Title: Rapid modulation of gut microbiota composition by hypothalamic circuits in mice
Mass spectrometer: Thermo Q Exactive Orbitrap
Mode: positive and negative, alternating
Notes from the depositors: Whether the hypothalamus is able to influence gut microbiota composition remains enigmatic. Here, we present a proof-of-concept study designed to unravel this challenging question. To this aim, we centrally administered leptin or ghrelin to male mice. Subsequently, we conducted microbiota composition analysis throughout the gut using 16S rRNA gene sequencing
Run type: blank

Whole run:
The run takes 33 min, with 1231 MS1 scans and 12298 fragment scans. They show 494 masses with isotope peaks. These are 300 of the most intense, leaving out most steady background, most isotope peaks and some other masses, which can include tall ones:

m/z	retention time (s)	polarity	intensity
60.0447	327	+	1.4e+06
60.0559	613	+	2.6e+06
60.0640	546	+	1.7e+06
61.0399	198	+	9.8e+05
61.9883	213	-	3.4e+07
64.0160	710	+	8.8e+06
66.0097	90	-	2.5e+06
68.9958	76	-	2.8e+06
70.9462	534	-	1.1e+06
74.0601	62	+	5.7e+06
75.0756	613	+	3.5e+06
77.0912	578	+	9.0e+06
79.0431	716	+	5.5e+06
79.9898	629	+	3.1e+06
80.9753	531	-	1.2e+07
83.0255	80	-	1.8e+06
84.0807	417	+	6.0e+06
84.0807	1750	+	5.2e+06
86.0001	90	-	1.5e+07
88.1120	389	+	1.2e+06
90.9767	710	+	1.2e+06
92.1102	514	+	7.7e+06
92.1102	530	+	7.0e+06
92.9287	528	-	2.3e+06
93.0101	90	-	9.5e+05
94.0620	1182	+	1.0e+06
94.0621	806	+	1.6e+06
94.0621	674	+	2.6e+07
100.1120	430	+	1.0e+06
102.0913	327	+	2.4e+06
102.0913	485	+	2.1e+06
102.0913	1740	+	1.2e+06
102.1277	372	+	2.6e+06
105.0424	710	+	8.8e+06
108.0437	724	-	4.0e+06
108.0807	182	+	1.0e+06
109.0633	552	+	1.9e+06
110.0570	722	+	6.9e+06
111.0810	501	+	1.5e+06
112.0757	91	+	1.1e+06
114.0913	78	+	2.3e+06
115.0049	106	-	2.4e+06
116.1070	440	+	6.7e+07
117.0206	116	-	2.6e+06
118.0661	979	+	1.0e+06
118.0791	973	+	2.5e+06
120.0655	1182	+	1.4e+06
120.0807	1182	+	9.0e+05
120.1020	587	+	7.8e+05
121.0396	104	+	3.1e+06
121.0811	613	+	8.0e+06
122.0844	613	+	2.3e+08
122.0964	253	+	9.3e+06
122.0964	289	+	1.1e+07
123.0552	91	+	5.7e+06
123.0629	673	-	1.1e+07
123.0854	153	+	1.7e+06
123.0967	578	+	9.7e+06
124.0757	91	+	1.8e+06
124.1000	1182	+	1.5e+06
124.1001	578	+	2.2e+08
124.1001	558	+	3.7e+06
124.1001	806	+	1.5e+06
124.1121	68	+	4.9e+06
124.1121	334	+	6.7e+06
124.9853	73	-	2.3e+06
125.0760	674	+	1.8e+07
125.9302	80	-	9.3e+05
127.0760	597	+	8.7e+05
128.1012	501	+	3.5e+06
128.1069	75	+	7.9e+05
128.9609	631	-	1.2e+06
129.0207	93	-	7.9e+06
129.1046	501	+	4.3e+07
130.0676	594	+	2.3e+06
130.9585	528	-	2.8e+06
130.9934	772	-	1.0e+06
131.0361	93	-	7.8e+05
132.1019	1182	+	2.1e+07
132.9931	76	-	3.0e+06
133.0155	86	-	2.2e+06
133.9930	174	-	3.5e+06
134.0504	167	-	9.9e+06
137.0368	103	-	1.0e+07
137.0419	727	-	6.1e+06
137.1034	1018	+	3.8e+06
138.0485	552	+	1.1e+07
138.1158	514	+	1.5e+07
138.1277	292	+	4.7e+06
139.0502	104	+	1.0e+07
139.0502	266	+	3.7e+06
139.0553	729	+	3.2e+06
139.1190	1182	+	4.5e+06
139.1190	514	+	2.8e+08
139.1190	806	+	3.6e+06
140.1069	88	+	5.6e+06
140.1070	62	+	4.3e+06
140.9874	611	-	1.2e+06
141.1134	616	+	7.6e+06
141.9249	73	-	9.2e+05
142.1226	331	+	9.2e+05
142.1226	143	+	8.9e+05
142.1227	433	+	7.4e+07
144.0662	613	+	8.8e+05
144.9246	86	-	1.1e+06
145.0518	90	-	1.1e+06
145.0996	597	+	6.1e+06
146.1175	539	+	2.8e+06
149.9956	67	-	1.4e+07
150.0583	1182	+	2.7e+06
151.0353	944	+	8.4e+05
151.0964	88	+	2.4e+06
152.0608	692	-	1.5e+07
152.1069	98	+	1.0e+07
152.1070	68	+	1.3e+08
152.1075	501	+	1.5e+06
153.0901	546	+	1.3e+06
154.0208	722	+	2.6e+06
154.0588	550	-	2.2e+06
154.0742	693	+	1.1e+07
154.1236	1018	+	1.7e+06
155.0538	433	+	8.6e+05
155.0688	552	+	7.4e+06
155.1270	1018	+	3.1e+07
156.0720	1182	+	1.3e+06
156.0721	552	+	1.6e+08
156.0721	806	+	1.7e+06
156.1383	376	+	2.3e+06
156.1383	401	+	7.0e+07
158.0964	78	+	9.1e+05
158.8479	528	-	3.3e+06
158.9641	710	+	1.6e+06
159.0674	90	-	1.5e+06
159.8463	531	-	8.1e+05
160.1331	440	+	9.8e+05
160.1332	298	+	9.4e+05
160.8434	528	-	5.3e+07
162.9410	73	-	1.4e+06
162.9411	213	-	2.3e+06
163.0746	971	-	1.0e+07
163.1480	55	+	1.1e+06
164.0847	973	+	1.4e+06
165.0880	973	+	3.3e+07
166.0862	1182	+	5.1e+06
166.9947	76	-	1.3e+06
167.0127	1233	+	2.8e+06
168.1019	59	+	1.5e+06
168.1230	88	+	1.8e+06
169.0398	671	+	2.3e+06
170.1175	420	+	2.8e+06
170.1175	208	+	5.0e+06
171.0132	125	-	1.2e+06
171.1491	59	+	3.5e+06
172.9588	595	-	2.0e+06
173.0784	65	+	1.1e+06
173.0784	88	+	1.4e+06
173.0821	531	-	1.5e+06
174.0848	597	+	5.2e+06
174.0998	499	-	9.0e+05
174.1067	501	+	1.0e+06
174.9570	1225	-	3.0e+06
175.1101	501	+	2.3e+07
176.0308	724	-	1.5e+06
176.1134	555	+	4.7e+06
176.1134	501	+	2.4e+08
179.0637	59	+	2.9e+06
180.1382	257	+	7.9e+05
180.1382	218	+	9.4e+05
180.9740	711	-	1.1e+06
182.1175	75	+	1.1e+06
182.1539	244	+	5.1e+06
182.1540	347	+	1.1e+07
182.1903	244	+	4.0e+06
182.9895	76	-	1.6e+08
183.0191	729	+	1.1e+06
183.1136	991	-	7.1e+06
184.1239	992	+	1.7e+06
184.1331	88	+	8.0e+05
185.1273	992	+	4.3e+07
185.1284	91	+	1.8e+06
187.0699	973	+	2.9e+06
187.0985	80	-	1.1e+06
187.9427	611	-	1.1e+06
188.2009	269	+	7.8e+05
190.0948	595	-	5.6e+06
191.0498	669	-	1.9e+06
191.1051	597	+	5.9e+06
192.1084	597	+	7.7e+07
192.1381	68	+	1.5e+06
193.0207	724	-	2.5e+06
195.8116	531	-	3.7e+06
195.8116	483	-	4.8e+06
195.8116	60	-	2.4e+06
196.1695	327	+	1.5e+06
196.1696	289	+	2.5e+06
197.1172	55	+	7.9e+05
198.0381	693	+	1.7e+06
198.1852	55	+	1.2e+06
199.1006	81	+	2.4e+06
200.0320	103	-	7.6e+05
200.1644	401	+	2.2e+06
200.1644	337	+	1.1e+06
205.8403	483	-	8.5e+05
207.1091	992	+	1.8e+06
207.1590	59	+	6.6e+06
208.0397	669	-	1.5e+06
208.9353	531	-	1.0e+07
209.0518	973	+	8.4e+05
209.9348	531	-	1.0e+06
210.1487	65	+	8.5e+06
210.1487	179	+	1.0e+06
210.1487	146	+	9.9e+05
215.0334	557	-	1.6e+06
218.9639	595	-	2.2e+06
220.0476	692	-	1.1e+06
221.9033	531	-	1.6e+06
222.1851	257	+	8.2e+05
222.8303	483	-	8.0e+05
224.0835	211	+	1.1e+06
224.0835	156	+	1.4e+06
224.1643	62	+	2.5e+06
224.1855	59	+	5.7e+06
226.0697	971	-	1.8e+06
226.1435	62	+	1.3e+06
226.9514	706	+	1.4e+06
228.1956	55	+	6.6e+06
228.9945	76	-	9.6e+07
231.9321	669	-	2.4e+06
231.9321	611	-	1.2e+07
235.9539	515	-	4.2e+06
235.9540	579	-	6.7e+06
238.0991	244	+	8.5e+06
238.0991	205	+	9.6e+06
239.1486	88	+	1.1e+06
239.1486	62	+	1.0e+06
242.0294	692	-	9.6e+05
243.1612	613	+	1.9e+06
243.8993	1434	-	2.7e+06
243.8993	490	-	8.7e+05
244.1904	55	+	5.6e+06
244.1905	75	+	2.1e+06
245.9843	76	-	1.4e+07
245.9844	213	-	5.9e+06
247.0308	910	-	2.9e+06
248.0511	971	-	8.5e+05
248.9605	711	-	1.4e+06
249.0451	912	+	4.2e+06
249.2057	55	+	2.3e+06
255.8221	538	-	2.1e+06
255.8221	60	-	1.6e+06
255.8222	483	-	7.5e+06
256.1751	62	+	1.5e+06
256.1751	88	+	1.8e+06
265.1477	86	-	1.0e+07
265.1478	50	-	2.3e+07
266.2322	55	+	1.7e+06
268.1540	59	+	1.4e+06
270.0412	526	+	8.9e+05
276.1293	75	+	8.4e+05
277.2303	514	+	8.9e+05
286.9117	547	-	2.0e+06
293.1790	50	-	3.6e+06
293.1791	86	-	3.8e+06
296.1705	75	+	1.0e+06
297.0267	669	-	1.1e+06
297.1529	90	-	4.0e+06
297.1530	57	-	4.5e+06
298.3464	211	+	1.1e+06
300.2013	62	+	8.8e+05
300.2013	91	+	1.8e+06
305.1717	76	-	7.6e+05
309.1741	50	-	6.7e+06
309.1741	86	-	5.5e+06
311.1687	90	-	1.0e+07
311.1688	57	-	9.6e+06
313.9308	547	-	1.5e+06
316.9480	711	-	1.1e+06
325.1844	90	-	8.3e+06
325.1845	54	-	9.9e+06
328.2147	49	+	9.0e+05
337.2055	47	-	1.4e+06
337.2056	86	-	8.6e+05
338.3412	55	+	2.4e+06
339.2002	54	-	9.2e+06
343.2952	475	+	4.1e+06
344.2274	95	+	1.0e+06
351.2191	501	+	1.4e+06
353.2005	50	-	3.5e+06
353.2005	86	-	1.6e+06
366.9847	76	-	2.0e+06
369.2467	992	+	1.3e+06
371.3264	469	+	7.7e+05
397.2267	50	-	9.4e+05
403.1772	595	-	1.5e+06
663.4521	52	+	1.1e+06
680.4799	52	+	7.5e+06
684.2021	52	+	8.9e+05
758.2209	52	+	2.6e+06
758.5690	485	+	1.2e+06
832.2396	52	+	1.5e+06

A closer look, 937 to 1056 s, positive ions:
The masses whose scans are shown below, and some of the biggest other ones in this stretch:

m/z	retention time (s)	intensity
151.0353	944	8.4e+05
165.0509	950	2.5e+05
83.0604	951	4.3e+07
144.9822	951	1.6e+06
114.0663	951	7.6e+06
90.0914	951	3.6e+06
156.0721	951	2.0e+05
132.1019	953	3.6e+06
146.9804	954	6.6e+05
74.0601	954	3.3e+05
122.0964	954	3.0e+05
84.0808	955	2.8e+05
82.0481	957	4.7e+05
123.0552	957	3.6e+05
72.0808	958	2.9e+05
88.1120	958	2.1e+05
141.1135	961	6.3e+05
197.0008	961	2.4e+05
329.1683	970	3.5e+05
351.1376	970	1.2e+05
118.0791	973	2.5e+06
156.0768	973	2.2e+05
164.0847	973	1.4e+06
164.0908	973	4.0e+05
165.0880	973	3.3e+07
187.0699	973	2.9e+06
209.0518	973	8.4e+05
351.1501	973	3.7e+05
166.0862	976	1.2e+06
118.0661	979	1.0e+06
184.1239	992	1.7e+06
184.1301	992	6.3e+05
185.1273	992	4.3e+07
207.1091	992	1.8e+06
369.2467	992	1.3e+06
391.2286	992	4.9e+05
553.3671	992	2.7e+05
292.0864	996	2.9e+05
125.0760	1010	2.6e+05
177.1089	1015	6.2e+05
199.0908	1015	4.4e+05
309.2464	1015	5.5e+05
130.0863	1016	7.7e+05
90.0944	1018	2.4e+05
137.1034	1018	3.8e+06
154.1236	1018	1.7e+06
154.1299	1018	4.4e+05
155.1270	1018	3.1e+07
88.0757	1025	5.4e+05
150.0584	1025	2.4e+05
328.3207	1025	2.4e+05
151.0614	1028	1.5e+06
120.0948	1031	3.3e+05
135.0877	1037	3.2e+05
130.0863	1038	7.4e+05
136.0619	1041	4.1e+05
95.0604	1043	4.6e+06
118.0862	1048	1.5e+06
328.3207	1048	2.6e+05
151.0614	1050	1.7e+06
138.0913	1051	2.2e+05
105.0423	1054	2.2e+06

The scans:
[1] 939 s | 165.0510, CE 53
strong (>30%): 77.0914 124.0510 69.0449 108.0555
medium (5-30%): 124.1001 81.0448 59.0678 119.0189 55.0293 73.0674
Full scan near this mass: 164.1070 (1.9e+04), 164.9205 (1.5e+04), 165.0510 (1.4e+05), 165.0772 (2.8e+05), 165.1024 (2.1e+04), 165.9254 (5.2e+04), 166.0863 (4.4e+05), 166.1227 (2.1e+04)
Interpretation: Formula: undetermined. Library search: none. The spectrum may be mixed.

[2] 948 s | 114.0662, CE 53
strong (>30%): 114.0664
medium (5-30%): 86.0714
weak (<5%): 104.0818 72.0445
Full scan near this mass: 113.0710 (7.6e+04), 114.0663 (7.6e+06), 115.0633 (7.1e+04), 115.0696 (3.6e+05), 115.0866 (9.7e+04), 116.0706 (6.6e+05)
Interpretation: [M+H]+ of C4H7N3O, probably Creatinine, CN1CC(=O)NC1=N.
Peak assignments:
114.0664 C4H8N3O+ (precursor)
86.0714 C3H8N3+ loss of CO
72.0445 C3H6NO+ loss of CH2N2
Chance of each structure:
Creatinine, CN1CC(=O)NC1=N as [M+H]+, p=0.71
Creatine, CN(CC(=O)O)C(=N)N as [M+H-H2O]+, p=0.05
other, p=0.24

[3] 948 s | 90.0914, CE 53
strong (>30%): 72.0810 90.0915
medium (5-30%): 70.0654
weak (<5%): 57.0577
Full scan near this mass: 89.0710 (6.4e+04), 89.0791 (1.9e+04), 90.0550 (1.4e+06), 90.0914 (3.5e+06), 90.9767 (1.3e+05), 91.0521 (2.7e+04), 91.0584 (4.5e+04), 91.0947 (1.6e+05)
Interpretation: [M+H]+ of C4H11NO, probably Dimethylethanolamine, CN(C)CCO. Likely class: Organonitrogen compounds.
Peak assignments:
90.0915 C4H12NO+ (precursor)
72.0810 C4H10N+ loss of H2O
Chance of each structure for C4H11NO [M+H]+:
Dimethylethanolamine, CN(C)CCO, p=0.77
other, p=0.23

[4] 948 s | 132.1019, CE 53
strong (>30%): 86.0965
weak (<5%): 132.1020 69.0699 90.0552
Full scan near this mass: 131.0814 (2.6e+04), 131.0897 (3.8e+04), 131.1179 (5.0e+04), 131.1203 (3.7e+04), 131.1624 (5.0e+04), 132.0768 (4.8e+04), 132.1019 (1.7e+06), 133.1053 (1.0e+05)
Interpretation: [M+H]+ of C6H13NO2; a weak lead is Leucine, CC(C)CC(N)C(=O)O or something close to it. Likely class: Carboxylic acids and derivatives.
Peak assignments:
132.1020 C6H14NO2+ (precursor)
86.0965 C5H12N+ loss of CH2O2
69.0699 C5H9+ loss of CH5NO2
Chance of each structure for C6H13NO2 [M+H]+:
Leucine, CC(C)CC(N)C(=O)O, p=0.27
Isoleucine, CCC(C)C(N)C(=O)O, p=0.10
other, p=0.63

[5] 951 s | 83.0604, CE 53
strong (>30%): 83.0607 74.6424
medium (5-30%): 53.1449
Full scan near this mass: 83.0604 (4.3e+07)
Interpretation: Composition C4H7N2+; not identified further. A better scan would help confirm this.

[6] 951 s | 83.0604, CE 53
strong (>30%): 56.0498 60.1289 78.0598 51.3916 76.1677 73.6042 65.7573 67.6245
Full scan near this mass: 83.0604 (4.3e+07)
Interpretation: Composition C4H7N2+; not identified further. A better scan would help confirm this. Much of the strong signal is not assigned to this ion.

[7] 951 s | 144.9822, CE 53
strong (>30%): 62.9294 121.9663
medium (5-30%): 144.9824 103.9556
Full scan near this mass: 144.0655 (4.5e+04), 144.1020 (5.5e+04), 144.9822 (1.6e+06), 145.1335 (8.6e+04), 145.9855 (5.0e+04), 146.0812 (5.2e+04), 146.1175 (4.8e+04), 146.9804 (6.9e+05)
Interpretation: Reads as inorganic or metal-containing ion.

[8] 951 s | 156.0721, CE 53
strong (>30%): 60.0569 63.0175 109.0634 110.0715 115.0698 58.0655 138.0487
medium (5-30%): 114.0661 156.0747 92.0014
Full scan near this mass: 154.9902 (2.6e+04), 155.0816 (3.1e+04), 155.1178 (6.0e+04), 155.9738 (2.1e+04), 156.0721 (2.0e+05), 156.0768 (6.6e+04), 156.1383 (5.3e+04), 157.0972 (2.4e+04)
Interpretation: Formula: undetermined. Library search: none.

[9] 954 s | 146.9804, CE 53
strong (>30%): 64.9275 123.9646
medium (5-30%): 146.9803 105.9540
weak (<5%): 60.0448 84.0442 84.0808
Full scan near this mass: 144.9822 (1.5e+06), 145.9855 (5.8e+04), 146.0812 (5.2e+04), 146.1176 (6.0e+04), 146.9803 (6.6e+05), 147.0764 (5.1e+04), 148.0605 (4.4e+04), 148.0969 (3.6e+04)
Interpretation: Reads as inorganic or metal-containing ion.

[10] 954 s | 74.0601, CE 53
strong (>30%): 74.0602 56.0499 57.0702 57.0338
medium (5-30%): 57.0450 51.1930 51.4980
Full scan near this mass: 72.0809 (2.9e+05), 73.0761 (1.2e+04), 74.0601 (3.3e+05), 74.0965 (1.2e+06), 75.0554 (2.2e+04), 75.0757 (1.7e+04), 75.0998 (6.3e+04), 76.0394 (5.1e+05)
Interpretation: C3H8NO+; most likely C3H7NO as [M+H]+. No structure assigned. The spectrum may be mixed.
Peak assignments:
74.0602 C3H8NO+ (precursor)
57.0338 C3H5O+ loss of NH3
56.0499 C3H6N+ loss of H2O
Chance of each structure for C3H7NO [M+H]+:
Aminoacetone, CC(=O)CN, p=0.23
Acetone oxime, CC(C)=NO, p=0.06
N-Methylacetamide, CNC(C)=O, p=0.03
3-Aminopropanal, NCCC=O, p=0.03
other, p=0.65

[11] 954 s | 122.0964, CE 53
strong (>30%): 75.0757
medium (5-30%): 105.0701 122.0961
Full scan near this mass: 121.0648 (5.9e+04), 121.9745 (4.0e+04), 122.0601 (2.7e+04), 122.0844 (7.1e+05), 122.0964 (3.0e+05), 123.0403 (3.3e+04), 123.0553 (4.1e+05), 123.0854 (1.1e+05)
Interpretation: Tentative composition C8H12N+. A better scan would help confirm this. Much of the strong signal is not assigned to this ion. The spectrum may be mixed.

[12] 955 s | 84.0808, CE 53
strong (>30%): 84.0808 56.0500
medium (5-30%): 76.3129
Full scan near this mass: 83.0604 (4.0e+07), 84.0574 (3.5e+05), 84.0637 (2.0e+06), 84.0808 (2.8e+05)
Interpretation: Composition C5H10N+; not identified further. A better scan would help confirm this. The spectrum may be mixed.
Peak assignments:
84.0808 C5H10N+ (precursor)
56.0500 C3H6N+ loss of C2H4
Chance of each structure for C5H9N [M+H]+:
Pentanenitrile, CCCCC#N, p=0.13
2-Methylbutyronitrile, CCC(C)C#N, p=0.05
1-methyl-1-azaspiro[2.2]pentane, CN1CC12CC2, p=0.03
other, p=0.79

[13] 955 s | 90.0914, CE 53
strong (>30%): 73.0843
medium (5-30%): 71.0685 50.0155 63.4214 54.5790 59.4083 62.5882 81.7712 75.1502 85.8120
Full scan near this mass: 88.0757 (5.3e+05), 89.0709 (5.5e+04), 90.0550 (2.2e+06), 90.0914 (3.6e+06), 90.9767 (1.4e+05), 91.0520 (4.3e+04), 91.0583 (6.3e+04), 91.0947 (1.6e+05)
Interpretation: Composition C4H12NO+; not identified further. Much of the strong signal is not assigned to this ion.

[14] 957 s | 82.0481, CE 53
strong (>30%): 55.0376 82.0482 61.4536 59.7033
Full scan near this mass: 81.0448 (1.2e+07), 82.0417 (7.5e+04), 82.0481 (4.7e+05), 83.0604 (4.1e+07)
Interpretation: Composition C4H5N2+; not identified further. The selected precursor is its M+1 isotope peak.

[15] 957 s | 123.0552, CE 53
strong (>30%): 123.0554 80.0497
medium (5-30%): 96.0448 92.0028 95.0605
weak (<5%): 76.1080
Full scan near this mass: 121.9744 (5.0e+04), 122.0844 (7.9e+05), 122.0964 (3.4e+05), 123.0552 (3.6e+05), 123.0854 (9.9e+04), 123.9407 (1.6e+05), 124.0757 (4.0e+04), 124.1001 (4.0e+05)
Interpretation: [M+H]+ of C6H6N2O, probably Nicotinamide, NC(=O)c1cccnc1.
Peak assignments:
123.0554 C6H7N2O+ (precursor)
96.0448 C5H6NO+ loss of HCN
95.0605 C5H7N2+ loss of CO
80.0497 C5H6N+ loss of HNCO
Chance of each structure for C6H6N2O [M+H]+:
Nicotinamide, NC(=O)c1cccnc1, p=0.88
Isonicotinamide, NC(=O)c1ccncc1, p=0.04
other, p=0.08

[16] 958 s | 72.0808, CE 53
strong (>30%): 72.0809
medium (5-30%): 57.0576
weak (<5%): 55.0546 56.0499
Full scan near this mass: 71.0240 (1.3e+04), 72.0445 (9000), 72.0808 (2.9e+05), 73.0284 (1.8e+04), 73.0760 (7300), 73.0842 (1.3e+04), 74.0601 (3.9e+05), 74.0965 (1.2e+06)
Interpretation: C4H10N+; most likely C4H9N as [M+H]+. No structure assigned.
Peak assignments:
72.0809 C4H10N+ (precursor)
56.0499 C3H6N+ loss of CH4
55.0546 C4H7+ loss of NH3
Chance of each structure for C4H9N [M+H]+:
Pyrrolidine, C1CCNC1, p=0.09
butan-2-imine, CCC(C)=N, p=0.04
2,3-dimethylaziridine, CC1NC1C, p=0.04
N-methylprop-1-en-2-amine, C=C(C)NC, p=0.03
2,2-dimethylaziridine, CC1(C)CN1, p=0.03
other, p=0.77

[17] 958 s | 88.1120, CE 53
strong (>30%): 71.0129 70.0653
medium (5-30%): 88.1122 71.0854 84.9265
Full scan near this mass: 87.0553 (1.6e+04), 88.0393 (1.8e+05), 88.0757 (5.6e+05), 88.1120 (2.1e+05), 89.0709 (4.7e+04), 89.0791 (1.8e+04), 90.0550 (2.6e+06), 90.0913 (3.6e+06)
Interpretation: Composition C5H14N+; not identified further. The spectrum may be mixed.

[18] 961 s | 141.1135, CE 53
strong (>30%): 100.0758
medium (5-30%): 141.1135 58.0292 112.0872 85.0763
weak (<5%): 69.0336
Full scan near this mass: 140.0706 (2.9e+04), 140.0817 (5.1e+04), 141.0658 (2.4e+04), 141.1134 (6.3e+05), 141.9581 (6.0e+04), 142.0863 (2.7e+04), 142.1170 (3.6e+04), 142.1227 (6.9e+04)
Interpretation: Composition C6H13N4+; not identified further.

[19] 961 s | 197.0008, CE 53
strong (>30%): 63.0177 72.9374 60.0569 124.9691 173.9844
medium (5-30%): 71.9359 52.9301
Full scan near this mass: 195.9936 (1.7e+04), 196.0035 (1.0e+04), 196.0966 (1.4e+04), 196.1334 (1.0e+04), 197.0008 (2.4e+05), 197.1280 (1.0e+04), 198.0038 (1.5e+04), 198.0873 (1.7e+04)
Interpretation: Reads as inorganic or metal-containing ion.

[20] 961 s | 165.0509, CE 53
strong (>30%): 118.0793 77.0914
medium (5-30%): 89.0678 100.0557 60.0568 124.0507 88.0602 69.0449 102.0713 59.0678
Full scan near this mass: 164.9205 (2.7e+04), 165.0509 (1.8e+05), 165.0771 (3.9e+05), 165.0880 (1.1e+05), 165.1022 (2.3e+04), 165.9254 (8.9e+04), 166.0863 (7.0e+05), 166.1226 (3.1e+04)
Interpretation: Formula: undetermined. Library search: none. The spectrum may be mixed.

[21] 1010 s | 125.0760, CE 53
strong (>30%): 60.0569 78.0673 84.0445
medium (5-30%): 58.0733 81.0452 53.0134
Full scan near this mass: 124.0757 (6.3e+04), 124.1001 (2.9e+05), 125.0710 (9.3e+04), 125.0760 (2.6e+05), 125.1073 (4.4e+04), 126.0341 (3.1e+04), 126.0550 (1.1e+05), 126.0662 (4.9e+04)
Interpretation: Formula: undetermined. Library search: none.

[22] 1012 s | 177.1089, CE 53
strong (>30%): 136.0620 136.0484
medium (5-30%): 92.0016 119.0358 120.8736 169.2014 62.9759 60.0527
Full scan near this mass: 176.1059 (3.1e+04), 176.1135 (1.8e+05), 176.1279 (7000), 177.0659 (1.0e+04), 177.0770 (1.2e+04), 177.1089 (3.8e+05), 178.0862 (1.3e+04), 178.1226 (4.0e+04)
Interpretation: Formula: undetermined. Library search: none.

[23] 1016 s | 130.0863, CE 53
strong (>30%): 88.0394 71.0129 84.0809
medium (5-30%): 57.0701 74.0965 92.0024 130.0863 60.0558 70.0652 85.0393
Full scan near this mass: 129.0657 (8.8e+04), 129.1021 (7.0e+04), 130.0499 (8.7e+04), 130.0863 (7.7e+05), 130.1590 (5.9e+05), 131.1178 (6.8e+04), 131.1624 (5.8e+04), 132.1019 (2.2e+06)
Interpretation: C6H12NO2+; most likely C6H11NO2 as [M+H]+. No structure assigned.
Peak assignments:
130.0863 C6H12NO2+ (precursor)
88.0394 C3H6NO2+ loss of C3H6
84.0809 C5H10N+ loss of CH2O2
74.0965 C4H12N+ loss of C2O2
71.0129 C3H3O2+ loss of C3H9N
70.0652 C4H8N+ loss of C2H4O2
57.0701 C4H9+ loss of C2H3NO2
Chance of each structure for C6H11NO2 [M+H]+:
CC(C)NC(=O)C=CO (in silico), p=0.09
3-propoxyprop-2-enamide, CCCOC=CC(N)=O, p=0.03
3-hydroxy-N-propylprop-2-enamide, CCCNC(=O)C=CO, p=0.03
other, p=0.85

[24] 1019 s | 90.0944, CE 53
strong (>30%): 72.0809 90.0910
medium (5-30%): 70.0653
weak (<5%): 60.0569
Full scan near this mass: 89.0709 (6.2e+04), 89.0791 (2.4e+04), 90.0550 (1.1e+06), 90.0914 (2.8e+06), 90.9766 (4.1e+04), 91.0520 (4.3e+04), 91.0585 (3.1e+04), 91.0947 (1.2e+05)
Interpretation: Formula: undetermined. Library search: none. The spectrum may be mixed.

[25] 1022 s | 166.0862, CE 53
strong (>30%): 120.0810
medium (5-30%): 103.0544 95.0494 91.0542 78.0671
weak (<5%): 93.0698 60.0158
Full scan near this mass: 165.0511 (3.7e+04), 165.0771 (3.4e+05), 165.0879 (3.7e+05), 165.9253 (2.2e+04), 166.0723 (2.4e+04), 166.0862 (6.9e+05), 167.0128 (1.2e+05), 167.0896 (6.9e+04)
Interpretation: Putatively Phenylalanine (C9H11NO2, [M+H]+): NC(Cc1ccccc1)C(=O)O. Compound class: Organic acids and derivatives / Carboxylic acids and derivatives.
Peak assignments:
120.0810 C8H10N+ phenylalanine immonium
103.0544 C8H7+ loss of CH5NO2
95.0494 C6H7O+ loss of C3H5NO
93.0698 C7H9+ from *Cc1ccccc1
91.0542 C7H7+ benzyl/tropylium

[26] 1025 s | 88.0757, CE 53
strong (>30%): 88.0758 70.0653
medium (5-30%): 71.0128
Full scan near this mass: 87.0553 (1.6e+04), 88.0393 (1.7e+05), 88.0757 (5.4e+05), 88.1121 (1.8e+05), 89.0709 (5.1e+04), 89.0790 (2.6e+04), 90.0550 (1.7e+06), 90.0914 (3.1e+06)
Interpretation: C4H10NO+; most likely C4H9NO as [M+H]+. No structure assigned.
Peak assignments:
88.0758 C4H10NO+ (precursor)
70.0653 C4H8N+ loss of H2O
Chance of each structure for C4H9NO [M+H]+:
2-(1-Aziridinyl)ethanol, OCCN1CC1, p=0.15
pyrrolidin-3-ol, OC1CCNC1, p=0.06
Morpholine, C1COCCN1, p=0.06
3-aminobutan-2-one, CC(=O)C(C)N, p=0.04
other, p=0.69

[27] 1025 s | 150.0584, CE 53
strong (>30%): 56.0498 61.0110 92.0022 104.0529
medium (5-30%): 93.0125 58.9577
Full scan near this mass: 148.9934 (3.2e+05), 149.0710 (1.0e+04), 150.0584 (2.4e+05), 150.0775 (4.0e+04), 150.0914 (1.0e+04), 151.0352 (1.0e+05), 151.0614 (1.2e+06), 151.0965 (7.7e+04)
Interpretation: Losses from the precursor: CH2O2 to 104.0529. Formula: undetermined. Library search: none.

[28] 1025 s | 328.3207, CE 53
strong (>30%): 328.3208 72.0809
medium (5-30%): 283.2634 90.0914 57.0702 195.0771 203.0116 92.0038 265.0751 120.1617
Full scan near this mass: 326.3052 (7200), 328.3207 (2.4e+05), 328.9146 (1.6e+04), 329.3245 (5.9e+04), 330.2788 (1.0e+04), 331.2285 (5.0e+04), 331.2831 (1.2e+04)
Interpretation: C20H42NO2+; most likely C20H41NO2 as [M+H]+. No structure assigned.
Peak assignments:
328.3208 C20H42NO2+ (precursor)
283.2634 C18H35O2+ loss of C2H7N
90.0914 C4H12NO+
72.0809 C4H10N+
57.0702 C4H9+
Chance of each structure for C20H41NO2 [M+H]+:
2-(dimethylamino)ethyl hexadecanoate, CCCCCCCCCCCCCCCC(=O)OCCN(C)C, p=0.16
1-(dimethylamino)ethyl hexadecanoate, CCCCCCCCCCCCCCCC(=O)OC(C)N(C)C, p=0.09
other, p=0.75

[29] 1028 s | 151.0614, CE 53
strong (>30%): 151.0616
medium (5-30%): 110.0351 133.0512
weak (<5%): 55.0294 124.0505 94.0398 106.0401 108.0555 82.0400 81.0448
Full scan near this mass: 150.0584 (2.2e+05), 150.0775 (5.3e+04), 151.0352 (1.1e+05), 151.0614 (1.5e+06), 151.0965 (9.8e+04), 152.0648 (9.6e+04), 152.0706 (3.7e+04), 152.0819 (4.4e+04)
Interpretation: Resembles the [M+H]+ spectrum of Hypoxanthine (O=c1[nH]cnc2[nH]cnc12, m/z 137.0458); the precursor differs by +CH2. 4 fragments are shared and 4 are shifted. Likely C6H6N4O, observed as [M+H]+. Treat the relationship as a lead only.
Peak assignments:
151.0616 C6H7N4O+ (precursor)
133.0512 C6H5N4+ loss of H2O
124.0505 C5H6N3O+ loss of HCN
110.0351 C4H4N3O+ loss of C2H3N
108.0555 C5H6N3+ loss of HNCO
106.0401 C5H4N3+ loss of CH3NO
94.0398 C4H4N3+ loss of C2H3NO
82.0400 C3H4N3+ loss of C3H3NO
81.0448 C4H5N2+ loss of C2H2N2O
55.0294 C2H3N2+ loss of C4H4N2O

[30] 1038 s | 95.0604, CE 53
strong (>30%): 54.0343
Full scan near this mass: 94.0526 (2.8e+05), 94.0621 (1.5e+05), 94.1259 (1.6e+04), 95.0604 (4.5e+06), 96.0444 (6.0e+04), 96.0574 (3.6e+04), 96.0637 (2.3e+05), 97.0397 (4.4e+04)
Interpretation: Composition C5H7N2+; not identified further.
Peak assignments:
54.0343 C3H4N+ loss of C2H3N

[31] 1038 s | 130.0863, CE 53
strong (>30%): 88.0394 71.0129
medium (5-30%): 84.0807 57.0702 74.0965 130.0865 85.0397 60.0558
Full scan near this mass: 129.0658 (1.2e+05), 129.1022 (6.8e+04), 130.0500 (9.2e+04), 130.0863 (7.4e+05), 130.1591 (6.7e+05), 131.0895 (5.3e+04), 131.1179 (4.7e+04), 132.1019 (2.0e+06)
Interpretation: C6H12NO2+; most likely C6H11NO2 as [M+H]+. No structure assigned.
Peak assignments:
130.0865 C6H12NO2+ (precursor)
88.0394 C3H6NO2+ loss of C3H6
84.0807 C5H10N+ loss of CH2O2
74.0965 C4H12N+ loss of C2O2
71.0129 C3H3O2+ loss of C3H9N
57.0702 C4H9+ loss of C2H3NO2
Chance of each structure for C6H11NO2 [M+H]+:
CC(C)NC(=O)C=CO (in silico), p=0.09
3-propoxyprop-2-enamide, CCCOC=CC(N)=O, p=0.03
3-hydroxy-N-propylprop-2-enamide, CCCNC(=O)C=CO, p=0.03
other, p=0.85

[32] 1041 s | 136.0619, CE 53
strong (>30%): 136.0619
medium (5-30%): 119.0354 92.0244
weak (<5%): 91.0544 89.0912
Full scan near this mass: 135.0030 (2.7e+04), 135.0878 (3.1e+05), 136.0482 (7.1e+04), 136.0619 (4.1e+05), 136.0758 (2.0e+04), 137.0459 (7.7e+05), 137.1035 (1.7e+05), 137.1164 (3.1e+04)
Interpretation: Composition C5H6N5+; not identified further.
Peak assignments:
136.0619 C5H6N5+ (precursor)
119.0354 C5H3N4+ loss of NH3
92.0244 C4H2N3+ loss of CH4N2

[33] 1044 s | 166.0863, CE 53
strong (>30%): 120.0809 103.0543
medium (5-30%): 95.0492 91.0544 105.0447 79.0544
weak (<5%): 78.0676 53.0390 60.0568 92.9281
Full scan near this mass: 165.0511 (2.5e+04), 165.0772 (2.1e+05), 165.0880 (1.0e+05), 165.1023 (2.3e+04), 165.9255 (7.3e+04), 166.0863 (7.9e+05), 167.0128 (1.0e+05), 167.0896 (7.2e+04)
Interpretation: C9H11NO2, seen as [M+H]+. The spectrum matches Phenylalanine, NC(Cc1ccccc1)C(=O)O (MSI level 2).
Peak assignments:
120.0809 C8H10N+ phenylalanine immonium
103.0543 C8H7+ loss of CH5NO2
95.0492 C6H7O+ loss of C3H5NO
91.0544 C7H7+ benzyl/tropylium
79.0544 C6H7+ from *c1ccccc1
53.0390 C4H5+ loss of C5H7NO2

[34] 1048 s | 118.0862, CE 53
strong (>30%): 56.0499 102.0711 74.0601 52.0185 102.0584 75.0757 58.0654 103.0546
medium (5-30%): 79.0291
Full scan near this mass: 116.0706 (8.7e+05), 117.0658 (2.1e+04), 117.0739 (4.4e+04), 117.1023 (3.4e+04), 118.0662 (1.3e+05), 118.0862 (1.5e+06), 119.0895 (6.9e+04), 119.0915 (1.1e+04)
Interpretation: Composition C5H12NO2+; not identified further.
Peak assignments:
74.0601 C3H8NO+ loss of C2H4O
58.0654 C3H8N+ loss of C2H4O2
56.0499 C3H6N+ loss of C2H6O2
52.0185 C3H2N+

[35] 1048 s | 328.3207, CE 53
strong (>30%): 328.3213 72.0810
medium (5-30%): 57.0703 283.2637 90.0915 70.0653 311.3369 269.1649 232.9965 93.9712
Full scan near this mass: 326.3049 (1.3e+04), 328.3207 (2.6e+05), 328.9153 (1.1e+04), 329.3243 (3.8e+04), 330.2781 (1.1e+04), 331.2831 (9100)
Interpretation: C20H42NO2+; most likely C20H41NO2 as [M+H]+. No structure assigned.
Peak assignments:
328.3213 C20H42NO2+ (precursor)
283.2637 C18H35O2+ loss of C2H7N
90.0915 C4H12NO+
72.0810 C4H10N+
70.0653 C4H8N+
57.0703 C4H9+
Chance of each structure for C20H41NO2 [M+H]+:
2-(dimethylamino)ethyl hexadecanoate, CCCCCCCCCCCCCCCC(=O)OCCN(C)C, p=0.16
1-(dimethylamino)ethyl hexadecanoate, CCCCCCCCCCCCCCCC(=O)OC(C)N(C)C, p=0.09
other, p=0.75

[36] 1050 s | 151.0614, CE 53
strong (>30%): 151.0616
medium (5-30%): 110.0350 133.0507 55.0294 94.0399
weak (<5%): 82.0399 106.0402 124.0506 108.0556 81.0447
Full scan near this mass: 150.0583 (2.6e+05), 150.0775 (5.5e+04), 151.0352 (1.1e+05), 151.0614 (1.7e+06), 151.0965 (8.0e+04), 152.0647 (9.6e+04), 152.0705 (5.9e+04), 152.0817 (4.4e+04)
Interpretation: Composition C6H7N4O+; not identified further. Likely class: Imidazopyrimidines.
Peak assignments:
151.0616 C6H7N4O+ (precursor)
133.0507 C6H5N4+ loss of H2O
124.0506 C5H6N3O+ loss of HCN
110.0350 C4H4N3O+ loss of C2H3N
108.0556 C5H6N3+ loss of HNCO
106.0402 C5H4N3+ loss of CH3NO
94.0399 C4H4N3+ loss of C2H3NO
82.0399 C3H4N3+ loss of C3H3NO
81.0447 C4H5N2+ loss of C2H2N2O
55.0294 C2H3N2+ loss of C4H4N2O

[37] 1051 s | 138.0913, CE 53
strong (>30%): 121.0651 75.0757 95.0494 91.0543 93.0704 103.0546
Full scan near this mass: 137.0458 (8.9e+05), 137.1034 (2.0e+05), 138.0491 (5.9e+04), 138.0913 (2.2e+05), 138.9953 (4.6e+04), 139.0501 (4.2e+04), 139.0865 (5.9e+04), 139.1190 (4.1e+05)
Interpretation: Composition C8H12NO+; not identified further.
Peak assignments:
121.0651 C8H9O+ loss of NH3
103.0546 C8H7+ loss of H2O + NH3
95.0494 C6H7O+ loss of C2H5N
93.0704 C7H9+ loss of CH3NO
91.0543 C7H7+ loss of CH5NO

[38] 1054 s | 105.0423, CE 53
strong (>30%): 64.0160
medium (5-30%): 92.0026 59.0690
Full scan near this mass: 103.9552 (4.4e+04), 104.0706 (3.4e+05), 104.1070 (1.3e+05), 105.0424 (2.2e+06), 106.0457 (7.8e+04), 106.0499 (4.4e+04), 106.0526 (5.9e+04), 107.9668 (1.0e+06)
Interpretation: Composition C4H6N2Na+; not identified further. Another ion of the same compound would help confirm this.
Peak assignments:
64.0160 C2H3NNa+ loss of C2H3N

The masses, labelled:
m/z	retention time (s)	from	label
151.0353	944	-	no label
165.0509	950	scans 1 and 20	no label
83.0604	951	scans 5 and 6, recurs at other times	probably C4H7N2+ (perhaps background, or a peak's tail)
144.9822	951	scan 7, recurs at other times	probably an inorganic or metal-containing ion (perhaps background, or a peak's tail)
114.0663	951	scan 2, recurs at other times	likely Creatinine, C4H7N3O [M+H]+ (perhaps background, or a peak's tail)
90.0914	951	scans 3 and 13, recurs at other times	likely Dimethylethanolamine, C4H11NO [M+H]+ (perhaps background, or a peak's tail)
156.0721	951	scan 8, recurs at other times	no label (perhaps background, or a peak's tail)
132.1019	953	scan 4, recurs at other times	tentatively Leucine or an isomer, C6H13NO2 [M+H]+ (perhaps background, or a peak's tail)
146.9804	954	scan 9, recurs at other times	probably an inorganic or metal-containing ion (perhaps background, or a peak's tail)
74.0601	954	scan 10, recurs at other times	probably C3H7NO [M+H]+ (the spectrum may be mixed) (perhaps background, or a peak's tail)
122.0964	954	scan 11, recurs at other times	tentatively C8H12N+ (the spectrum may be mixed) (perhaps background, or a peak's tail)
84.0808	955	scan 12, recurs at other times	probably C5H10N+ (the spectrum may be mixed) (perhaps background, or a peak's tail)
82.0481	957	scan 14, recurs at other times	perhaps an isotope peak of C4H5N2+ (perhaps background, or a peak's tail)
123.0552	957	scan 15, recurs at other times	likely Nicotinamide, C6H6N2O [M+H]+ (perhaps background, or a peak's tail)
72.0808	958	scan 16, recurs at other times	probably C4H9N [M+H]+ (perhaps background, or a peak's tail)
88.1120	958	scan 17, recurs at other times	probably C5H14N+ (the spectrum may be mixed) (perhaps background, or a peak's tail)
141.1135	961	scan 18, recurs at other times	probably C6H13N4+ (perhaps background, or a peak's tail)
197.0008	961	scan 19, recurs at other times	probably an inorganic or metal-containing ion (perhaps background, or a peak's tail)
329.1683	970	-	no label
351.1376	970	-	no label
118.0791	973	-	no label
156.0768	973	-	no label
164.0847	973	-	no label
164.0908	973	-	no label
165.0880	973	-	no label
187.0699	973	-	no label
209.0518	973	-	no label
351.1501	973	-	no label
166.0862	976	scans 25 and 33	putatively Phenylalanine, C9H11NO2 [M+H]+
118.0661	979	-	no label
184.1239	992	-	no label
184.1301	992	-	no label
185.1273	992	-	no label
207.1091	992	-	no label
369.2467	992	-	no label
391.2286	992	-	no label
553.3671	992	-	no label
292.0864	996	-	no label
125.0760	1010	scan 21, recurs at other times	no label (perhaps background, or a peak's tail)
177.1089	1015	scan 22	no label
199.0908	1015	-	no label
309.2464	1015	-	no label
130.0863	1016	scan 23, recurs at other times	probably C6H11NO2 [M+H]+ (perhaps background, or a peak's tail)
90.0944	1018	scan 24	no label
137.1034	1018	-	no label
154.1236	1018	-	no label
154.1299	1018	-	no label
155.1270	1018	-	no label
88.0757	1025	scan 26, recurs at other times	probably C4H9NO [M+H]+ (perhaps background, or a peak's tail)
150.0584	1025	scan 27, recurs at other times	no label (perhaps background, or a peak's tail)
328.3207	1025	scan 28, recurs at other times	probably C20H41NO2 [M+H]+ (perhaps background, or a peak's tail)
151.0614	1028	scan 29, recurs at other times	probably C6H6N4O [M+H]+ (perhaps background, or a peak's tail)
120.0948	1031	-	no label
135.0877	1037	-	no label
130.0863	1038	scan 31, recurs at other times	probably C6H11NO2 [M+H]+ (perhaps background, or a peak's tail)
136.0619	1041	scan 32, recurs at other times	C5H6N5+ (perhaps background, or a peak's tail)
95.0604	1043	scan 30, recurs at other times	C5H7N2+ (perhaps background, or a peak's tail)
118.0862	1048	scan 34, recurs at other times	C5H12NO2+ (perhaps background, or a peak's tail)
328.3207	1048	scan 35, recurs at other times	probably C20H41NO2 [M+H]+ (perhaps background, or a peak's tail)
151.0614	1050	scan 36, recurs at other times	C6H7N4O+ (perhaps background, or a peak's tail)
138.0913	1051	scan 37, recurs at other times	C8H12NO+ (perhaps background, or a peak's tail)
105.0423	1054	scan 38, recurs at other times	probably C4H6N2Na+ (perhaps background, or a peak's tail)